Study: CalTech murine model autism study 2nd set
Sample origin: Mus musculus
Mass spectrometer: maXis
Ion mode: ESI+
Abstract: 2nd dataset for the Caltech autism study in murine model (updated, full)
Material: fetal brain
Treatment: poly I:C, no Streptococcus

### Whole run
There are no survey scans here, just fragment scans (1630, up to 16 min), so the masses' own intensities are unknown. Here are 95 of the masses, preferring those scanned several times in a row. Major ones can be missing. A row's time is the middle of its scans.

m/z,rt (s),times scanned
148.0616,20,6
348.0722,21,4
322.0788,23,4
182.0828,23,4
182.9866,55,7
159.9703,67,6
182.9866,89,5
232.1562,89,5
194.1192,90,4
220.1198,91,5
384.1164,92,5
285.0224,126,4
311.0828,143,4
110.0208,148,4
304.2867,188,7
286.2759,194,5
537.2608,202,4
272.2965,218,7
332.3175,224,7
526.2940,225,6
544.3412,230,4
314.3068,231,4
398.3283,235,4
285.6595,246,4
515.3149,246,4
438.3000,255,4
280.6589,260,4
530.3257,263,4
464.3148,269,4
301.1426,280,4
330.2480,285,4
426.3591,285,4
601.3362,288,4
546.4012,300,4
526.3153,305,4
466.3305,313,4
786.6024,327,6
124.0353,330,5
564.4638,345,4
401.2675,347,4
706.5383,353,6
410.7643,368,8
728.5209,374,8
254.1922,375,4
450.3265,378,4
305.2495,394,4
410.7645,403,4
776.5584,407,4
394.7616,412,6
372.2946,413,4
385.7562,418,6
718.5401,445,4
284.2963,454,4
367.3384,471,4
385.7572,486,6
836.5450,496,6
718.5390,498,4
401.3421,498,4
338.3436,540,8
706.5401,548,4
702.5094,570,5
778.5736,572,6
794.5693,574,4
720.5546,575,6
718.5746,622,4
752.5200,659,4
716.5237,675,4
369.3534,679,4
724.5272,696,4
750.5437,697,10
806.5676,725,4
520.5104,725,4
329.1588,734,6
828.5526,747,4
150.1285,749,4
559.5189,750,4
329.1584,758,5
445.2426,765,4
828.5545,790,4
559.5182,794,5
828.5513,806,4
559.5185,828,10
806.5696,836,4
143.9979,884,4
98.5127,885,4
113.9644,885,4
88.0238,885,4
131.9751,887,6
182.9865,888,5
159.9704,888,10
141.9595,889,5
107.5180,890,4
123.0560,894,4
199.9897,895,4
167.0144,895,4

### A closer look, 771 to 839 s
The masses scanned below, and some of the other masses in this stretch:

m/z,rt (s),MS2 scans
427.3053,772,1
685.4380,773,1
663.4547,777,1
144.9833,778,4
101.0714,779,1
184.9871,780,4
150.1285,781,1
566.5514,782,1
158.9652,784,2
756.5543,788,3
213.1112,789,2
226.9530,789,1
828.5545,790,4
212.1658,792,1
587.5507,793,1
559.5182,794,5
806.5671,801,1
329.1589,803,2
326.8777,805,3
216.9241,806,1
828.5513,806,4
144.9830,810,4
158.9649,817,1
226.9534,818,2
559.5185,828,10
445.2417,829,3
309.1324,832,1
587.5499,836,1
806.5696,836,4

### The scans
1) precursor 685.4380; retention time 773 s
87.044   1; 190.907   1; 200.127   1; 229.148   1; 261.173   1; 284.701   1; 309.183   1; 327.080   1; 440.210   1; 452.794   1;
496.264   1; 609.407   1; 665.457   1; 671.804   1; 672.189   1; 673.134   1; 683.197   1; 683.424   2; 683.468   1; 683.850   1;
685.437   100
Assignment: Best ion formula, uncertain: C42H63NaO4P+. Another ion of the same compound would help confirm this.

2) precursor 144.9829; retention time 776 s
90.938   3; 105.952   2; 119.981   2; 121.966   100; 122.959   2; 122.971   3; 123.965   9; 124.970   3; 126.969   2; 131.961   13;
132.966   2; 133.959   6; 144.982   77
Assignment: Likely inorganic or metal-containing ion.

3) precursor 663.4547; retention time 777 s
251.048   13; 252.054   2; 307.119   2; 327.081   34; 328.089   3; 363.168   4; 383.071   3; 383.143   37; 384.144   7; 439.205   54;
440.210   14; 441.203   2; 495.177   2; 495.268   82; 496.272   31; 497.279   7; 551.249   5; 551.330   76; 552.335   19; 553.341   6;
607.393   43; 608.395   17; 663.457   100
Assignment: Tris(2,4-di-tert-butylphenyl)phosphate, C42H63O4P, [M+H]+, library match (level 2). SMILES CC(C)(C)c1ccc(OP(=O)(Oc2ccc(C(C)(C)C)cc2C(C)(C)C)Oc2ccc(C(C)(C)C)cc2C(C)(C)C)c(C(C)(C)C)c1.
Peaks:
m/z 383.143 C22H24O4P+
m/z 439.205 C26H32O4P+
m/z 495.268 C30H40O4P+
m/z 551.330 C34H48O4P+
m/z 607.393 C38H56O4P+
m/z 663.457 precursor

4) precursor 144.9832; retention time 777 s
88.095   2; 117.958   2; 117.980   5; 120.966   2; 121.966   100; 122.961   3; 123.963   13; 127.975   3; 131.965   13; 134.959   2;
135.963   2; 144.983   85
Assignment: Likely inorganic or metal-containing ion.

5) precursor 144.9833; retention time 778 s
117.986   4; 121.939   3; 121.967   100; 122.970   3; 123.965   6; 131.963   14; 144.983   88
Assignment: Likely inorganic or metal-containing ion.

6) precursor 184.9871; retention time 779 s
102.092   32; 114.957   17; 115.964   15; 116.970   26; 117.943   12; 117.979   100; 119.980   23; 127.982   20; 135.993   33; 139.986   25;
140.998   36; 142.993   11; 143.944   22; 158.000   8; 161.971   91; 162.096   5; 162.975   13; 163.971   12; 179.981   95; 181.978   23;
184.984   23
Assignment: Likely inorganic or metal-containing ion.

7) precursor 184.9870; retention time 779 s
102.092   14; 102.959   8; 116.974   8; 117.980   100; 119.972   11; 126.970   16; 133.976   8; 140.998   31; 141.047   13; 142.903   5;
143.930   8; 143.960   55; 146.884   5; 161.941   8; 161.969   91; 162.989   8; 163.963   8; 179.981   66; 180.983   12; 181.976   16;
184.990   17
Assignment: Likely inorganic or metal-containing ion.

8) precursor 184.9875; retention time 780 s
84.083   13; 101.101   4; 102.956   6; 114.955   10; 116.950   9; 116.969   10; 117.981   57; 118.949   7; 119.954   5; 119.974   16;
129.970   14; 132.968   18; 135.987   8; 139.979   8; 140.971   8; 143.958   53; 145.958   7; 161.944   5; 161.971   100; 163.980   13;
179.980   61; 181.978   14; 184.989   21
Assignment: Likely inorganic or metal-containing ion.

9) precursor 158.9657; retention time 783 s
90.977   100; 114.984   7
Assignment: Likely salt cluster ion. This scan alone may not settle the call.

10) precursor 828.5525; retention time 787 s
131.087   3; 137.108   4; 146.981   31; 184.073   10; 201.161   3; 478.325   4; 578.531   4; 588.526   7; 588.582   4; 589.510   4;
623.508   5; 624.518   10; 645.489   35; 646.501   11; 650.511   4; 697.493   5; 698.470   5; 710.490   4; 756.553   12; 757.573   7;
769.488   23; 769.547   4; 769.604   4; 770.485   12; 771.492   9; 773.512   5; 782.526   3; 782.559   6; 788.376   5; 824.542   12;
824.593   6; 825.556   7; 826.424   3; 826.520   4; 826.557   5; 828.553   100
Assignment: Likely the lipid PC O-38:7;O (C46H80NO8P, [M+Na]+).

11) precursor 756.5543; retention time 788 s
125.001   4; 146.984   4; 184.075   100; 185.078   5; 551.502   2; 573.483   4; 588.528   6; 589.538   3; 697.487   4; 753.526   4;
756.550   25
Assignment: Ion C42H79NO8P+, likely [M+H]+ of C42H78NO8P; structure open.
Peaks:
m/z 146.984 C4H4O4P+
m/z 756.550 precursor

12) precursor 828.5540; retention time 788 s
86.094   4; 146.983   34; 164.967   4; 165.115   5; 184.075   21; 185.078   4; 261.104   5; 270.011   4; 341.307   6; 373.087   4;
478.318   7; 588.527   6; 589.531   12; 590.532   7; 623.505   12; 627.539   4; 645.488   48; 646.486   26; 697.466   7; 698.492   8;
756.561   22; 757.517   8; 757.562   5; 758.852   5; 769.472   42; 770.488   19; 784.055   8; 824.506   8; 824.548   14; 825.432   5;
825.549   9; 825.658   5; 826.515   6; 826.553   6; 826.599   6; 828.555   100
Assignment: Likely the lipid PC 38:6 (C46H80NO8P, [M+Na]+).
Peaks:
m/z 146.983 C2H5NaO4P+
m/z 165.115 C10H15NO+•
m/z 341.307 C21H41O3+
m/z 756.561 C42H79NO8P+
m/z 770.488 C43H72NaO8P+•

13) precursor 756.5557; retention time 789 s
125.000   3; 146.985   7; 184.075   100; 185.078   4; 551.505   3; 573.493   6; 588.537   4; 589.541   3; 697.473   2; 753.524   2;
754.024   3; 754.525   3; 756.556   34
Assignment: Ion C42H79NO8P+, likely [M+H]+ of C42H78NO8P; structure open. Class: Glycerophospholipids.
Peaks:
m/z 146.985 C4H4O4P+
m/z 184.075 C5H15NO4P+
m/z 588.537 C38H70NO3+
m/z 756.556 precursor

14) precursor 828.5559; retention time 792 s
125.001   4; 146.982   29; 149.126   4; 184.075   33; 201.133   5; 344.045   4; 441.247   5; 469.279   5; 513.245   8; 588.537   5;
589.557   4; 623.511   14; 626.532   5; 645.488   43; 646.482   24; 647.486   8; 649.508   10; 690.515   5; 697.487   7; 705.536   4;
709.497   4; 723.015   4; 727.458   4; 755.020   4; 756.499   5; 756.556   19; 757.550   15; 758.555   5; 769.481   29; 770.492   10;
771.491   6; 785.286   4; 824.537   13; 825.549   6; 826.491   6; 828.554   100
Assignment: A weak lead: PC 40:9, C48H78NO8P, [M+H]+.
Peaks:
m/z 125.001 C2H6O4P+
m/z 513.245 C29H38O6P+
m/z 588.537 C38H70NO3+
m/z 589.557 C39H73O3+
m/z 690.515 C44H68NO5+
m/z 709.497 C44H70O5P+
m/z 756.499 C44H71NO7P+
m/z 769.481 C45H70O8P+
m/z 770.492 C45H71O8P+•
m/z 771.491 C44H70NO8P+•
m/z 828.554 precursor

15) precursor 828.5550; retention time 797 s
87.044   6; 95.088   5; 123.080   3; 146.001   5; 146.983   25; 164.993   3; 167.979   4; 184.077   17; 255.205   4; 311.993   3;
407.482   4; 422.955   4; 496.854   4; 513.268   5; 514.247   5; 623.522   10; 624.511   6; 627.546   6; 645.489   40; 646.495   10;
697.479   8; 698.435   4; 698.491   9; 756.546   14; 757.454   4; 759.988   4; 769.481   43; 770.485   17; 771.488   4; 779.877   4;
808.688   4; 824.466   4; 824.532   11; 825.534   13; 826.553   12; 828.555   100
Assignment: A weak lead: PC 38:6, C46H80NO8P, [M+Na]+.
Peaks:
m/z 87.044 C4H7O2+
m/z 123.080 C6H12NaO+
m/z 146.001 C4H5NO3P+
m/z 146.983 C2H5NaO4P+
m/z 164.993 C2H7NaO5P+
m/z 184.077 C12H10NO+
m/z 514.247 C27H40NaO6P+•
m/z 769.481 C43H71NaO8P+

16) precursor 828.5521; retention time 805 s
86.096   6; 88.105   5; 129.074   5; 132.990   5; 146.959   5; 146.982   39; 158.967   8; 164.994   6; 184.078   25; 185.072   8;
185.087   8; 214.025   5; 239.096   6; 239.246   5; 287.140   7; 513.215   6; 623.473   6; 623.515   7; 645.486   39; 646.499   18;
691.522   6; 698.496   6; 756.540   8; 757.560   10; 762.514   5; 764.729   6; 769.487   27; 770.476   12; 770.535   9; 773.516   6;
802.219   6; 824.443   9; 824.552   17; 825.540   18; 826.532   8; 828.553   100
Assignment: Ion C46H80NNaO8P+, likely [M+Na]+ of C46H80NO8P; structure open.
Peaks:
m/z 86.096 C5H12N+
m/z 146.982 C2H5NaO4P+
m/z 164.994 C2H7NaO5P+
m/z 184.078 C12H10NO+
m/z 214.025 C6H10NNaO4P+
m/z 762.514 C43H73NO8P+
m/z 770.476 C42H70NNaO8P+
m/z 828.553 precursor

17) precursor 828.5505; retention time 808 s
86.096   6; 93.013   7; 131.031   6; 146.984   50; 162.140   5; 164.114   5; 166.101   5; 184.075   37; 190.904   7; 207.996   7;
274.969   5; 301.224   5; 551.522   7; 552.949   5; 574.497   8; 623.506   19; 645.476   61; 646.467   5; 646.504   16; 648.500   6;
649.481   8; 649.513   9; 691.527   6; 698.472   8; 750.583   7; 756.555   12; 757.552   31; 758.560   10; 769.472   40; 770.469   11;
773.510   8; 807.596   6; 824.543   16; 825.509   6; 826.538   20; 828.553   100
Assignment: Best ion formula, uncertain: C46H80NNaO8P+. This scan alone may not settle the call.

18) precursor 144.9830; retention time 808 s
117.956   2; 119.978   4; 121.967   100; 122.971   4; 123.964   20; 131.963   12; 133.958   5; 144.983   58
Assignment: Likely inorganic or metal-containing ion.

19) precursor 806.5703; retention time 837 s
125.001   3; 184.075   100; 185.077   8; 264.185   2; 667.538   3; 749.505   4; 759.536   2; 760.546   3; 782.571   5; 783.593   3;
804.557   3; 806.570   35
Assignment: Fragments are those of a phosphatidylcholine. Mass fits PC 38:6, C46H80NO8P, as [M+H]+.

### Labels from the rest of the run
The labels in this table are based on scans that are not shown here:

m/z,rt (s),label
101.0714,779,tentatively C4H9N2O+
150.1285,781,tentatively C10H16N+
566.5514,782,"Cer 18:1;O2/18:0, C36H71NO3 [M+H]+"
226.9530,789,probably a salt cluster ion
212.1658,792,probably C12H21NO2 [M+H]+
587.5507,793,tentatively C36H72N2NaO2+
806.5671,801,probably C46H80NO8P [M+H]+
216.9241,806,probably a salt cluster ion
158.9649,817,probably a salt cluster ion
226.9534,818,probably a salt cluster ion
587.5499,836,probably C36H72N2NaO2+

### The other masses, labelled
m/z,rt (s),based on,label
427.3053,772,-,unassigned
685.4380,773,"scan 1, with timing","probably [M+Na]+ of the molecule that gives 663.4547 (putatively Tris(2,4-di-tert-butylphenyl)phosphate), usually a lab contaminant"
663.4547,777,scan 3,"putatively Tris(2,4-di-tert-butylphenyl)phosphate, C42H63O4P [M+H]+, usually a lab contaminant"
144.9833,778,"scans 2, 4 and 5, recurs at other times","probably an inorganic or metal-containing ion (perhaps background, or a peak's tail)"
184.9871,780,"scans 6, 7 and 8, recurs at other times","probably an inorganic or metal-containing ion (perhaps background, or a peak's tail)"
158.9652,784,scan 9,probably a salt cluster ion
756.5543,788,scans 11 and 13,probably C42H78NO8P [M+H]+
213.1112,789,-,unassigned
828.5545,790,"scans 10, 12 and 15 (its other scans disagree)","likely PC O-38:7;O, C46H80NO8P [M+Na]+"
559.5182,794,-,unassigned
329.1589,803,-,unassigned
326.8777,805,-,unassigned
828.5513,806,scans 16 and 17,probably C46H80NO8P [M+Na]+
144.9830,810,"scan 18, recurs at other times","probably an inorganic or metal-containing ion (perhaps background, or a peak's tail)"
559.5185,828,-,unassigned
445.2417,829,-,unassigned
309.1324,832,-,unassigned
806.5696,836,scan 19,"PC 38:6, C46H80NO8P [M+H]+"

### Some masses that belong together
- At 777 s, 2 masses probably come from one molecule, putatively Tris(2,4-di-tert-butylphenyl)phosphate (C42H63O4P), usually a lab contaminant: 663.4547 [M+H]+ and 685.4380 [M+Na]+.